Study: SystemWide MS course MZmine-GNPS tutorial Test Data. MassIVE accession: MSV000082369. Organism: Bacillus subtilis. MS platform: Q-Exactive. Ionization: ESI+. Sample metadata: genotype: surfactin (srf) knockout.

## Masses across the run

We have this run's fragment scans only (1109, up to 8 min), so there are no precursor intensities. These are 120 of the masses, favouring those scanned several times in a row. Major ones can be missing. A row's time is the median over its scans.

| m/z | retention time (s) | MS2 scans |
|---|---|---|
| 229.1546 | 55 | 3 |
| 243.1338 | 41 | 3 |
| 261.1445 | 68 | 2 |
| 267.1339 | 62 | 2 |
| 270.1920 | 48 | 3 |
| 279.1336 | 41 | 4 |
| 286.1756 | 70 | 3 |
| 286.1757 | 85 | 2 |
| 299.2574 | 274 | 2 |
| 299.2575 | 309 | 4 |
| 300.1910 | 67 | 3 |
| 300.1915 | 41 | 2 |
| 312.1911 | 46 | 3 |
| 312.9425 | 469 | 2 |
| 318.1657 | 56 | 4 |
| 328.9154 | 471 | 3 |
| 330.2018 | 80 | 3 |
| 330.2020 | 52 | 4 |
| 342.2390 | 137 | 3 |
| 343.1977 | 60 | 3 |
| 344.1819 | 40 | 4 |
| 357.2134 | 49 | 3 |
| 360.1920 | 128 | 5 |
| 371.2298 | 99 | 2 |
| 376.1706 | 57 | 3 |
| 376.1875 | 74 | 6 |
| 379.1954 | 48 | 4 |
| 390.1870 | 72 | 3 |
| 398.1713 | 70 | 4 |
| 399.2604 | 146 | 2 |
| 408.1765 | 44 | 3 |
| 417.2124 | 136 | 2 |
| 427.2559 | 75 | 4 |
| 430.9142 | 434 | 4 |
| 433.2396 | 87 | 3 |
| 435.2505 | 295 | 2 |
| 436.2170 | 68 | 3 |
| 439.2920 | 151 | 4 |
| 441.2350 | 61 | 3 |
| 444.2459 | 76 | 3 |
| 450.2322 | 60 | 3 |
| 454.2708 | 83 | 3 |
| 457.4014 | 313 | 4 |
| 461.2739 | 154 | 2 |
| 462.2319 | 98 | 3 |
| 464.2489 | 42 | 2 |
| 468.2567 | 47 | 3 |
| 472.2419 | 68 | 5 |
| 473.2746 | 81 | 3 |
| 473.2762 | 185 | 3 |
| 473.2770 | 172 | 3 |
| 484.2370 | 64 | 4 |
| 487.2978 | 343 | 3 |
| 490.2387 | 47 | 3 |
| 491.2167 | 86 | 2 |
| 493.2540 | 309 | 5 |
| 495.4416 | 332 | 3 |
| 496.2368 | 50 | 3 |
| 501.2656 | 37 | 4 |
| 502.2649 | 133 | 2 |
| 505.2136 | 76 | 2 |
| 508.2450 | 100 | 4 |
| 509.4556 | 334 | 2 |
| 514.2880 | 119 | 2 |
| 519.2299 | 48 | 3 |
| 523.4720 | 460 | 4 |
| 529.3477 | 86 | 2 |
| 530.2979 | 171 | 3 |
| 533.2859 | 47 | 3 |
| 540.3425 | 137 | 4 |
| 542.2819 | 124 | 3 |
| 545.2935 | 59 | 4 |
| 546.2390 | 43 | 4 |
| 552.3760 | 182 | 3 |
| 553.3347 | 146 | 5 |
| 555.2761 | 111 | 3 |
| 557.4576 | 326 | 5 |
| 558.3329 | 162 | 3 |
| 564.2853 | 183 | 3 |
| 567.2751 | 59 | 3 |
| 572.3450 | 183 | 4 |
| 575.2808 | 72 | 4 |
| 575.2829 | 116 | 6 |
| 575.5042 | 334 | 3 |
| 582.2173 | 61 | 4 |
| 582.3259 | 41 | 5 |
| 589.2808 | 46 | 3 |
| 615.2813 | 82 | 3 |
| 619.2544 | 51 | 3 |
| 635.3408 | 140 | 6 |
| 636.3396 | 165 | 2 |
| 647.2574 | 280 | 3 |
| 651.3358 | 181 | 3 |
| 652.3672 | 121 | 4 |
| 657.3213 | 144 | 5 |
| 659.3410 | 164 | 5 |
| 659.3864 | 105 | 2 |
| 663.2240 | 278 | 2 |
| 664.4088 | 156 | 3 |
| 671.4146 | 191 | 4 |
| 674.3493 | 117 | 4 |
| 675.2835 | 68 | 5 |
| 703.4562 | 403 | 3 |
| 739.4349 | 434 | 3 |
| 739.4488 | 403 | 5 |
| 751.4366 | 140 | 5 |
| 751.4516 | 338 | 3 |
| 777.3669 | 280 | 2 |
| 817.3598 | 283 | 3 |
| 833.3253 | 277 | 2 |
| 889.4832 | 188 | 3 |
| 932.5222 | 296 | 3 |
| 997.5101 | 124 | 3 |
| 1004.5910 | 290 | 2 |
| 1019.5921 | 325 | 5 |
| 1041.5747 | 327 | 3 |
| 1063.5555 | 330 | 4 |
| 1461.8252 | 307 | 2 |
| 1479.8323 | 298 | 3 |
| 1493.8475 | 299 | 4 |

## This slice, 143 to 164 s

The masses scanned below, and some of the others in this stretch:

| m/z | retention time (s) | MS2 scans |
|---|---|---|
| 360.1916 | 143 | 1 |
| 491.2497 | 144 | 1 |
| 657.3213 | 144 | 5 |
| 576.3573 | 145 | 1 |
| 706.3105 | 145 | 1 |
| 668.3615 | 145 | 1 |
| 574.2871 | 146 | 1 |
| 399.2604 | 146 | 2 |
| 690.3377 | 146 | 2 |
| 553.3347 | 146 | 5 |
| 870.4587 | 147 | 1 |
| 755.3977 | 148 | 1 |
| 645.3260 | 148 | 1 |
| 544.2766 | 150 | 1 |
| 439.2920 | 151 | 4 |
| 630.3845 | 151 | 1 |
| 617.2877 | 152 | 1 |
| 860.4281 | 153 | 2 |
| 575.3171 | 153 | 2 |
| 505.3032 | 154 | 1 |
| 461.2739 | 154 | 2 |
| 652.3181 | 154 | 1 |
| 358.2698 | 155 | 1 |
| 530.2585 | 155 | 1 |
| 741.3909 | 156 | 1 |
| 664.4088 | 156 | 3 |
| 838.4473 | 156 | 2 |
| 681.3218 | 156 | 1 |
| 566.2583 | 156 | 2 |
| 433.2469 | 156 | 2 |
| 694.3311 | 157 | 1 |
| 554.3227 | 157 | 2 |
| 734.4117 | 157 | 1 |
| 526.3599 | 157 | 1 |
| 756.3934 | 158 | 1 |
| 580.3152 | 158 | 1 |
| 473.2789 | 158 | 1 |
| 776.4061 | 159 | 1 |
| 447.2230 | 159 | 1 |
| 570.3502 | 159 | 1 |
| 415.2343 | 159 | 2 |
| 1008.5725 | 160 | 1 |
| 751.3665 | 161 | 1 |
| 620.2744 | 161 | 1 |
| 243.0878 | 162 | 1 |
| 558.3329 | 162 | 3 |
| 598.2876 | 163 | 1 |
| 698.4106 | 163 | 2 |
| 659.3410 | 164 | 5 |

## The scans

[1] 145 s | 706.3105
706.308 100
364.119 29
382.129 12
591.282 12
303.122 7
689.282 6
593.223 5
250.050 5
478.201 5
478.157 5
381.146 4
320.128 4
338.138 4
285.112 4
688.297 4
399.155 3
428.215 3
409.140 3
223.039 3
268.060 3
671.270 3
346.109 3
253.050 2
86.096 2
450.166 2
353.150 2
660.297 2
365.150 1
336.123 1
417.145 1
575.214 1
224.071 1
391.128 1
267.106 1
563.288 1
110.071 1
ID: Neutral losses: NH3 to 689.282, H2O to 688.297. Fragments with one fitting formula: 86.096 C5H12N+.

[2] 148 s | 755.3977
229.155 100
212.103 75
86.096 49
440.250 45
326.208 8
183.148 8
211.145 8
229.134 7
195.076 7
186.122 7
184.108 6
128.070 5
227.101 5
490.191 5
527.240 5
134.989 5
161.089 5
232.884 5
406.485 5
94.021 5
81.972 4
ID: Best ion formula, uncertain: C33H55N8O12+. A better scan would help confirm this. (p = 0.58).
Fragment ions: m/z 527.240 C17H35N8O11+ | m/z 229.155 C11H21N2O3+ | m/z 229.134 C14H17N2O+ | m/z 212.103 C9H14N3O3+ | m/z 211.145 C11H19N2O2+ | m/z 195.076 C9H11N2O3+ | m/z 184.108 C8H14N3O2+ | m/z 86.096 C5H12N+

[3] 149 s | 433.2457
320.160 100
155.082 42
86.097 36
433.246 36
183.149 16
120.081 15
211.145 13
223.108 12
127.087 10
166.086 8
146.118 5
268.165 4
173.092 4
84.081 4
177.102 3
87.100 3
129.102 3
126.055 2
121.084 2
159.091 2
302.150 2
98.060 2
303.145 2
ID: C22H33N4O5+; most likely C22H32N4O5 as [M+H]+. No structure assigned. (p = 0.97). Class: Polypeptides.
Fragment ions: m/z 433.246 precursor | m/z 320.160 C16H22N3O4+ | m/z 268.165 C13H22N3O3+ | m/z 223.108 C11H15N2O3+ | m/z 211.145 C11H19N2O2+ | m/z 183.149 C10H19N2O+ | m/z 173.092 C7H13N2O3+ | m/z 166.086 C9H12NO2+ | m/z 155.082 C7H11N2O2+ | m/z 146.118 C7H16NO2+ | m/z 127.087 C6H11N2O+ | m/z 120.081 C8H10N+ | m/z 86.097 C5H12N+ | m/z 84.081 C5H10N+

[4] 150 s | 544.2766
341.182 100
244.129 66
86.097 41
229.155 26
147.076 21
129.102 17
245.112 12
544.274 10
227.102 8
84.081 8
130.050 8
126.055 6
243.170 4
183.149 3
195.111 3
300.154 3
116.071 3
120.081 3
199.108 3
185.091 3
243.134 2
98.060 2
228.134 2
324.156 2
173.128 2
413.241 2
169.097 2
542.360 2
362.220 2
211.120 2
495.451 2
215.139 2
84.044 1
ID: Best ion formula, uncertain: C27H38N5O7+. (p = 0.51).
Fragment ions: m/z 544.274 precursor | m/z 341.182 C15H25N4O5+ | m/z 244.129 C10H18N3O4+ | m/z 229.155 C11H21N2O3+ | m/z 227.102 C10H15N2O4+ | m/z 147.076 C5H11N2O3+ | m/z 130.050 C5H8NO3+ | m/z 129.102 C6H13N2O+ | m/z 126.055 C6H8NO2+ | m/z 86.097 C5H12N+ | m/z 84.081 C5H10N+

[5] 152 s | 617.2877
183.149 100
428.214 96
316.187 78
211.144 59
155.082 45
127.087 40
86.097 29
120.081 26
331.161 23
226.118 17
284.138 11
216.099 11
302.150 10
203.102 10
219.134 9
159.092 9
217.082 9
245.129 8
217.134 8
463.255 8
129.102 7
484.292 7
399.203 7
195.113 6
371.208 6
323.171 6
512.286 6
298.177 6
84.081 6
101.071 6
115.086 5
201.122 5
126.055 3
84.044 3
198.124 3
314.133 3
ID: Fragments with one fitting formula: 159.092 C10H11N2+, 129.102 C6H13N2O+, 120.081 C8H10N+, 115.086 C5H11N2O+, 101.071 C4H9N2O+, 86.097 C5H12N+, 84.081 C5H10N+. Often a marker: 120.081 (phenylalanine immonium), 86.097 (leucine or isoleucine immonium); isomers are possible. Tentative formulas, best first: C23H45N4O15+, score 0.24.

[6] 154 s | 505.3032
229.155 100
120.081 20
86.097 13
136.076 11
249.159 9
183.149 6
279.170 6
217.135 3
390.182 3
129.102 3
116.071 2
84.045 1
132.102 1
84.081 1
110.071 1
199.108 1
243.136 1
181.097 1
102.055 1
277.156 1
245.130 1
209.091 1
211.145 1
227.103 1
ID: [M+H]+ of C26H40N4O6; a weak lead is CCC(C)C(NC(=O)C1CCCN1C(=O)C(NC(=O)C(N)Cc1ccc(O)cc1)C(C)CC)C(=O)O or something close to it. (p = 0.52).
Possible structures for C26H40N4O6 [M+H]+ (probability): CCC(C)C(NC(=O)C1CCCN1C(=O)C(NC(=O)C(N)Cc1ccc(O)cc1)C(C)CC)C(=O)O 0.13 | not listed 0.87
Fragment ions: m/z 279.170 C15H23N2O3+ | m/z 249.159 C14H21N2O2+ | m/z 229.155 C11H21N2O3+ | m/z 183.149 C10H19N2O+ | m/z 136.076 C8H10NO+ | m/z 120.081 C8H10N+ | m/z 86.097 C5H12N+

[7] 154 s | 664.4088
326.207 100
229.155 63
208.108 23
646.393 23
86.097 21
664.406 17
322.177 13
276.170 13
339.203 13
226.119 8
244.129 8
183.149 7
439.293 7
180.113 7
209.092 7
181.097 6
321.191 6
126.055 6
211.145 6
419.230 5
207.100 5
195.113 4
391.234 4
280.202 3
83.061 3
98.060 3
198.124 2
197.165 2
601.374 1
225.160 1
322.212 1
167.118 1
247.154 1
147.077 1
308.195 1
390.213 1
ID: Fragments with one fitting formula: 126.055 C6H8NO2+, 86.097 C5H12N+. Often a marker: 86.097 (leucine or isoleucine immonium); isomers are possible.

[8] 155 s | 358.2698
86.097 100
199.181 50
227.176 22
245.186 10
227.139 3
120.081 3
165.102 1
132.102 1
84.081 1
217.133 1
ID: C18H36N3O4+; most likely C18H35N3O4 as [M+H]+. No structure assigned. (p = 0.99).
Possible structures for C18H35N3O4 [M+H]+ (probability): Leu-leu-leu, CC(C)CC(N)C(=O)NC(CC(C)C)C(=O)NC(CC(C)C)C(=O)O 0.15 | Ile-Ile-Ile, CCC(C)C(N)C(=O)NC(C(=O)NC(C(=O)O)C(C)CC)C(C)CC 0.04 | not listed 0.81
Fragment ions: m/z 245.186 C12H25N2O3+ | m/z 227.176 C12H23N2O2+ | m/z 199.181 C11H23N2O+ | m/z 86.097 C5H12N+

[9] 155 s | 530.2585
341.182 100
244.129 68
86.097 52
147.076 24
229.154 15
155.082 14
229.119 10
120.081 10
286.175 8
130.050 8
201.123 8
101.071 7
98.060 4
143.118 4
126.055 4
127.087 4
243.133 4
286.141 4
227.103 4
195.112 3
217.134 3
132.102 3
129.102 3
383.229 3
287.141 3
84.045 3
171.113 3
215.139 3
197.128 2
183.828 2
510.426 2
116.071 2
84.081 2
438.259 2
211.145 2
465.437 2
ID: Fragments with one fitting formula: 155.082 C7H11N2O2+, 147.076 C5H11N2O3+, 130.050 C5H8NO3+, 120.081 C8H10N+, 101.071 C4H9N2O+, 86.097 C5H12N+. Often a marker: 86.097 (leucine or isoleucine immonium); isomers are possible.

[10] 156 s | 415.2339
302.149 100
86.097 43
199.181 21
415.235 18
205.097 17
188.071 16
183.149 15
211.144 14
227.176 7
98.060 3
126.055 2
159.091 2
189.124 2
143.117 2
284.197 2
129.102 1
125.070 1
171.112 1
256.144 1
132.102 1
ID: [M+H]+ of C22H30N4O4; a weak lead is CC(C)CC(N)C(=O)N1CCCC1C(=O)NC(Cc1c[nH]c2ccccc12)C(=O)O or something close to it. (p = 0.52). Class: Carboxylic acids and derivatives.
Possible structures for C22H30N4O4 [M+H]+ (probability): CC(C)CC(N)C(=O)N1CCCC1C(=O)NC(Cc1c[nH]c2ccccc12)C(=O)O 0.25 | CCC(C)C(N)C(=O)N1CCCC1C(=O)NC(Cc1c[nH]c2ccccc12)C(=O)O 0.18 | not listed 0.57
Fragment ions: m/z 415.235 precursor | m/z 302.149 C16H20N3O3+ | m/z 227.176 C12H23N2O2+ | m/z 211.144 C11H19N2O2+ | m/z 205.097 C11H13N2O2+ | m/z 199.181 C11H23N2O+ | m/z 188.071 C11H10NO2+ | m/z 183.149 C10H19N2O+ | m/z 86.097 C5H12N+

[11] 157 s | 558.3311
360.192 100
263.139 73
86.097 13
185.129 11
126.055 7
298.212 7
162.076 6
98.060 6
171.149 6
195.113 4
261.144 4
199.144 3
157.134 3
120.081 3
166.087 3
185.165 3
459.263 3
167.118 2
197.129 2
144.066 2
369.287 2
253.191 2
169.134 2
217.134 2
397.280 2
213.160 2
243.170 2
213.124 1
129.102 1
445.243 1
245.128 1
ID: [M+H]+ of C29H43N5O6; a weak lead is CC(C)C(N)C(=O)NC(C(=O)N1CCCC1C(=O)N1CCCC1C(=O)NC(Cc1ccccc1)C(=O)O)C(C)C or something close to it. (p = 0.65). Class: Polypeptides.
Fragment ions: m/z 360.192 C19H26N3O4+ | m/z 298.212 C15H28N3O3+ | m/z 263.139 C14H19N2O3+ | m/z 261.144 C11H21N2O5+ | m/z 195.113 C10H15N2O2+ | m/z 185.129 C9H17N2O2+ | m/z 171.149 C9H19N2O+ | m/z 162.076 C6H12NO4+ | m/z 126.055 C6H8NO2+ | m/z 98.060 C5H8NO+ | m/z 86.097 C5H12N+

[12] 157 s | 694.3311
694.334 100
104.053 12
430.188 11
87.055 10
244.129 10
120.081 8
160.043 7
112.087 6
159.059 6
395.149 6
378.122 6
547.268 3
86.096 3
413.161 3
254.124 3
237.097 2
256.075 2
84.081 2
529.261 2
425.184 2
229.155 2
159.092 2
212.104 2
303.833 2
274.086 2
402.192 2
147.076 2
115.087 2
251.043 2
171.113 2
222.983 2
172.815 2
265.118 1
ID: C30H48N9O8S+; most likely C30H47N9O8S as [M+H]+. No structure assigned. (p = 0.85).
Possible structures for C30H47N9O8S [M+H]+ (probability): CSCCC(NC=O)C(=O)NC(CC(N)=O)C(=O)NC(CCCNC(=N)N)C(=O)NC(C(=O)NC(Cc1ccccc1)C(=O)O)C(C)C (in silico) 0.20 | not listed 0.80
Fragment ions: m/z 694.334 precursor | m/z 529.261 C26H37N6O4S+ | m/z 229.155 C11H21N2O3+ | m/z 171.113 C8H15N2O2+ | m/z 160.043 C6H10NO2S+ | m/z 159.092 C10H11N2+ | m/z 159.059 C6H11N2OS+ | m/z 147.076 C5H11N2O3+ | m/z 120.081 C8H10N+ | m/z 115.087 C5H11N2O+ | m/z 112.087 C5H10N3+ | m/z 104.053 C4H10NS+ | m/z 87.055 C3H7N2O+ | m/z 86.096 C5H12N+ | m/z 84.081 C5H10N+

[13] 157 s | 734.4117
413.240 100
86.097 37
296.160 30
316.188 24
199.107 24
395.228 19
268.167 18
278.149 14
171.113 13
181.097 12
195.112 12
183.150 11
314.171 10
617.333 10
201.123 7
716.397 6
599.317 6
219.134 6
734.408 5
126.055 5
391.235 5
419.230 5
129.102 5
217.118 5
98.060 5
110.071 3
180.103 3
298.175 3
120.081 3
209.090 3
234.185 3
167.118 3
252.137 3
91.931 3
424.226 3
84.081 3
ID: Best ion formula, uncertain: C35H56N7O10+. (p = 0.55).
Fragment ions: m/z 734.408 precursor | m/z 716.397 C35H54N7O9+ (H2O lost) | m/z 391.235 C20H31N4O4+ | m/z 296.160 C14H22N3O4+ | m/z 278.149 C14H20N3O3+ | m/z 268.167 C13H22N3O3+ | m/z 219.134 C9H19N2O4+ | m/z 217.118 C9H17N2O4+ | m/z 201.123 C9H17N2O3+ | m/z 199.107 C9H15N2O3+ | m/z 195.112 C10H15N2O2+ | m/z 183.150 C10H19N2O+ | m/z 181.097 C9H13N2O2+ | m/z 171.113 C8H15N2O2+ | m/z 129.102 C6H13N2O+ | m/z 126.055 C6H8NO2+ | m/z 98.060 C5H8NO+ | m/z 86.097 C5H12N+

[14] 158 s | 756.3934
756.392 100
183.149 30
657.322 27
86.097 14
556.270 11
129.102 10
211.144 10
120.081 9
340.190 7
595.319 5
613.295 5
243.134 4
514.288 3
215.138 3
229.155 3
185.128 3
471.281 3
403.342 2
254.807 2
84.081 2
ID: Fragments with one fitting formula: 120.081 C8H10N+, 86.097 C5H12N+, 84.081 C5H10N+. Often a marker: 120.081 (phenylalanine immonium), 86.097 (leucine or isoleucine immonium); isomers are possible.

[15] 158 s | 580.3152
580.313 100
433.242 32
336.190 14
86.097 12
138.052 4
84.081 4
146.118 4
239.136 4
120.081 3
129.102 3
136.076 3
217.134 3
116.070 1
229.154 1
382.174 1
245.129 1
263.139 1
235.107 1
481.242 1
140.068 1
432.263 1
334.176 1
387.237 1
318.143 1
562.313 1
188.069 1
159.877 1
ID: Comes out with scan 11, and together they fit one molecule, C29H43N5O6, as [M+H]+ there and [M+Na]+ here. [M+Na]+ of C29H43N5O6; a weak lead is CC(C)C(N)C(=O)NC(C(=O)N1CCCC1C(=O)N1CCCC1C(=O)NC(Cc1ccccc1)C(=O)O)C(C)C or something close to it. (p = 0.50).
Possible structures for C29H43N5O6 [M+Na]+ (probability): CC(C)C(N)C(=O)NC(C(=O)N1CCCC1C(=O)N1CCCC1C(=O)NC(Cc1ccccc1)C(=O)O)C(C)C 0.33 | not listed 0.67
Fragment ions: m/z 580.313 precursor | m/z 433.242 C20H34N4NaO5+ | m/z 217.134 C13H17N2O+ | m/z 146.118 C7H16NO2+ | m/z 138.052 C5H9NNaO2+ | m/z 136.076 C8H10NO+ | m/z 129.102 C6H13N2O+ | m/z 120.081 C8H10N+ | m/z 86.097 C5H12N+ | m/z 84.081 C5H10N+

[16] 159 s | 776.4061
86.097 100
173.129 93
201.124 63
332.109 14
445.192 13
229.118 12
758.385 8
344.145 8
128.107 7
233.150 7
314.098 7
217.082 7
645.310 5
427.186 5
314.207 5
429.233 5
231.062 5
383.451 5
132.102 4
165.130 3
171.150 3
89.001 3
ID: Fragments with one fitting formula: 128.107 C7H14NO+, 86.097 C5H12N+. Often a marker: 86.097 (leucine or isoleucine immonium); isomers are possible.

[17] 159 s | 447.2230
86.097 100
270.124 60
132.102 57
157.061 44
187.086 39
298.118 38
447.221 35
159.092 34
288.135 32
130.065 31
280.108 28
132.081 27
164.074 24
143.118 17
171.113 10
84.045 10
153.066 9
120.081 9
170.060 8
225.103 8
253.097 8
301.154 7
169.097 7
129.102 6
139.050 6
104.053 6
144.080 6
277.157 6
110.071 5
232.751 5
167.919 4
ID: [M+H]+ of C22H30N4O6; a weak lead is CCC(C)C(NC(=O)C(Cc1c[nH]c2ccccc12)NC(=O)C(N)CCC(=O)O)C(=O)O or something close to it. (p = 0.52). Class: Polypeptides.
Fragment ions: m/z 447.221 precursor | m/z 301.154 C17H21N2O3+ | m/z 298.118 C16H16N3O3+ | m/z 288.135 C15H18N3O3+ | m/z 280.108 C18H16O3+• | m/z 270.124 C15H16N3O2+ | m/z 253.097 C15H13N2O2+ | m/z 225.103 C14H13N2O+ | m/z 187.086 C11H11N2O+ | m/z 171.113 C8H15N2O2+ | m/z 170.060 C11H8NO+ | m/z 169.097 C8H13N2O2+ | m/z 159.092 C10H11N2+ | m/z 157.061 C6H9N2O3+ | m/z 153.066 C7H9N2O2+ | m/z 144.080 C10H10N+ | m/z 143.118 C7H15N2O+ | m/z 139.050 C6H7N2O2+ | m/z 132.102 C6H14NO2+ | m/z 132.081 C9H10N+ | m/z 130.065 C9H8N+ | m/z 129.102 C6H13N2O+ | m/z 120.081 C8H10N+ | m/z 110.071 C5H8N3+ | m/z 86.097 C5H12N+ | m/z 84.045 C4H6NO+

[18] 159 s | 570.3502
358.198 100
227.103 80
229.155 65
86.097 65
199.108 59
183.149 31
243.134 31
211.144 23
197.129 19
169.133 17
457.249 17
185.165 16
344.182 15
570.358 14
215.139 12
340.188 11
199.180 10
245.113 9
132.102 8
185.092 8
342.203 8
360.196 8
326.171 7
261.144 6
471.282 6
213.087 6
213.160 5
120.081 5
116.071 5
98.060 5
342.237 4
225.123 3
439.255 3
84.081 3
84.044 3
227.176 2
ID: Best ion formula, uncertain: C27H48N5O8+. (p = 0.58).
Fragment ions: m/z 471.282 C22H39N4O7+ (C5H9NO lost) | m/z 358.198 C16H28N3O6+ | m/z 344.182 C15H26N3O6+ | m/z 342.203 C16H28N3O5+ | m/z 340.188 C16H26N3O5+ | m/z 326.171 C15H24N3O5+ | m/z 261.144 C11H21N2O5+ | m/z 245.113 C10H17N2O5+ | m/z 243.134 C11H19N2O4+ | m/z 229.155 C11H21N2O3+ | m/z 227.103 C10H15N2O4+ | m/z 215.139 C10H19N2O3+ | m/z 213.160 C11H21N2O2+ | m/z 213.087 C9H13N2O4+ | m/z 211.144 C11H19N2O2+ | m/z 199.180 C11H23N2O+ | m/z 199.108 C9H15N2O3+ | m/z 197.129 C10H17N2O2+ | m/z 185.165 C10H21N2O+ | m/z 185.092 C8H13N2O3+ | m/z 183.149 C10H19N2O+ | m/z 169.133 C9H17N2O+ | m/z 132.102 C6H14NO2+ | m/z 120.081 C8H10N+ | m/z 116.071 C5H10NO2+ | m/z 98.060 C5H8NO+ | m/z 86.097 C5H12N+

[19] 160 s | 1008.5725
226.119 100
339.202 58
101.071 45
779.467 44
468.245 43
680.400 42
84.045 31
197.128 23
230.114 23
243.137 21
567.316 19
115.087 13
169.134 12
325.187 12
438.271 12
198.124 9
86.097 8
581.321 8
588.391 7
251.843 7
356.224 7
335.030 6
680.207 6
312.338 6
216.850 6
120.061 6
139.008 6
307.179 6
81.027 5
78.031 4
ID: [M+H]+ of C46H77N11O14; a weak lead is CCC(C)C(NC(=O)C(CCC(=O)O)NC(=O)C(CC(C)C)NC(=O)C(CCC(N)=O)NC(=O)C1CCCN1C(=O)C(N)C(C)C)C(=O)NC(C(=O)N1CCCC1C(=O)NC(CC(N)=O)C(=O)O)C(C)C or something close to it. (p = 0.51).
Possible structures for C46H77N11O14 [M+H]+ (probability): CCC(C)C(NC(=O)C(CCC(=O)O)NC(=O)C(CC(C)C)NC(=O)C(CCC(N)=O)NC(=O)C1CCCN1C(=O)C(N)C(C)C)C(=O)NC(C(=O)N1CCCC1C(=O)NC(CC(N)=O)C(=O)O)C(C)C 0.24 | not listed 0.76
Fragment ions: m/z 312.338 C19H42N3+ | m/z 226.119 C10H16N3O3+ | m/z 198.124 C9H16N3O2+ | m/z 197.128 C10H17N2O2+ | m/z 169.134 C9H17N2O+ | m/z 115.087 C5H11N2O+ | m/z 101.071 C4H9N2O+ | m/z 86.097 C5H12N+ | m/z 84.045 C4H6NO+

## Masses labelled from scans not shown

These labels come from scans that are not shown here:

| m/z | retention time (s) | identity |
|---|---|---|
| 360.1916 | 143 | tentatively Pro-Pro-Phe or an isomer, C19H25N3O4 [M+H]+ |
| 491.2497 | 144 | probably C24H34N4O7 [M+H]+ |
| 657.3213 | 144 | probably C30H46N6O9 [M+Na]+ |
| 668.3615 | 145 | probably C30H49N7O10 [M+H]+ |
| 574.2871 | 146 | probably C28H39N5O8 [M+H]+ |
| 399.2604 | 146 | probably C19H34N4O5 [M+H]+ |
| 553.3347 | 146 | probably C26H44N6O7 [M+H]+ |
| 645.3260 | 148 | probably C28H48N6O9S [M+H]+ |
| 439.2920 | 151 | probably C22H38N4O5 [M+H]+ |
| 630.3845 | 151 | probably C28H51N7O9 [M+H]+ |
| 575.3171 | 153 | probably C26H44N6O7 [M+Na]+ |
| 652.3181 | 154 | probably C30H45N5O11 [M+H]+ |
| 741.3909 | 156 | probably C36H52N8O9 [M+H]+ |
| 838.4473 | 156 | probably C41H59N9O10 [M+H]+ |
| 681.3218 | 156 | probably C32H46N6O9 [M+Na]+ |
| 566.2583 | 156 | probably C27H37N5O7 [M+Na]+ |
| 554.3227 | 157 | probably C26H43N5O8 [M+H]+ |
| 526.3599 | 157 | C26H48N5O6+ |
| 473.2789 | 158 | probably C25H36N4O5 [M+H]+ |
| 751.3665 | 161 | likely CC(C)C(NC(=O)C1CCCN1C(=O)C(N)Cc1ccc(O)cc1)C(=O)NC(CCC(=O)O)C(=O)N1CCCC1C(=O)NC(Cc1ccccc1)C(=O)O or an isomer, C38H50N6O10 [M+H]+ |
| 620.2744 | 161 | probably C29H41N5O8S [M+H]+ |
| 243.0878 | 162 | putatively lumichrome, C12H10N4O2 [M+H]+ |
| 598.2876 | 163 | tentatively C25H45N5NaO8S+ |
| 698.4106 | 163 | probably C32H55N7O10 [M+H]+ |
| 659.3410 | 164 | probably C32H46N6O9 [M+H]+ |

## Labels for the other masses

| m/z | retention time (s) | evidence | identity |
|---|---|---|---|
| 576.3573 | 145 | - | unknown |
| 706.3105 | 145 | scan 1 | unknown |
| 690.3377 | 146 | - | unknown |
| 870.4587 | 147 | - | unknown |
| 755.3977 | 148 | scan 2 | tentatively C33H55N8O12+ |
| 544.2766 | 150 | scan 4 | tentatively C27H38N5O7+ |
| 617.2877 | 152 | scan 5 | unknown |
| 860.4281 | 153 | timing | probably [M+Na]+ of the molecule that gives 838.4473 (C41H59N9O10) |
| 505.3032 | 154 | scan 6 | tentatively CCC(C)C(NC(=O)C1CCCN1C(=O)C(NC(=O)C(N)Cc1ccc(O)cc1)C(C)CC)C(=O)O or an isomer, C26H40N4O6 [M+H]+ |
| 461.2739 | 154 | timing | probably [M+Na]+ of the molecule that gives 439.2920 (C22H38N4O5) |
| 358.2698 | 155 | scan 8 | probably C18H35N3O4 [M+H]+ |
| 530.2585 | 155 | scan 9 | unknown |
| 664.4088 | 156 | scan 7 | unknown |
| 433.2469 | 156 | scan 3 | probably C22H32N4O5 [M+H]+ |
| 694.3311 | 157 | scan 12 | probably C30H47N9O8S [M+H]+ |
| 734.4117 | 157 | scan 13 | tentatively C35H56N7O10+ |
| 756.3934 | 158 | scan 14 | unknown |
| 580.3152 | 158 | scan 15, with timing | probably [M+Na]+ of the molecule that gives 558.3329 (C29H43N5O6) |
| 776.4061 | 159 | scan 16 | unknown |
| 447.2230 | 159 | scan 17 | tentatively CCC(C)C(NC(=O)C(Cc1c[nH]c2ccccc12)NC(=O)C(N)CCC(=O)O)C(=O)O or an isomer, C22H30N4O6 [M+H]+ |
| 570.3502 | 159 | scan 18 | tentatively C27H48N5O8+ |
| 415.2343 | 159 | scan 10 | tentatively CC(C)CC(N)C(=O)N1CCCC1C(=O)NC(Cc1c[nH]c2ccccc12)C(=O)O or an isomer, C22H30N4O4 [M+H]+ |
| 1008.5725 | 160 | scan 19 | tentatively CCC(C)C(NC(=O)C(CCC(=O)O)NC(=O)C(CC(C)C)NC(=O)C(CCC(N)=O)NC(=O)C1CCCN1C(=O)C(N)C(C)C)C(=O)NC(C(=O)N1CCCC1C(=O)NC(CC(N)=O)C(=O)O)C(C)C or an isomer, C46H77N11O14 [M+H]+ |
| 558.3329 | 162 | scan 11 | tentatively CC(C)C(N)C(=O)NC(C(=O)N1CCCC1C(=O)N1CCCC1C(=O)NC(Cc1ccccc1)C(=O)O)C(C)C or an isomer, C29H43N5O6 [M+H]+ |

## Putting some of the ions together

- At 151 s, 2 masses probably come from one molecule, C22H38N4O5: 439.2920 [M+H]+ and 461.2739 [M+Na]+.
- At 156 s, 2 masses probably come from one molecule, C41H59N9O10: 838.4473 [M+H]+ and 860.4281 [M+Na]+.
- At 162 s, 2 masses probably come from one molecule, tentatively CC(C)C(N)C(=O)NC(C(=O)N1CCCC1C(=O)N1CCCC1C(=O)NC(Cc1ccccc1)C(=O)O)C(C)C or an isomer (C29H43N5O6): 558.3329 [M+H]+ and 580.3152 [M+Na]+.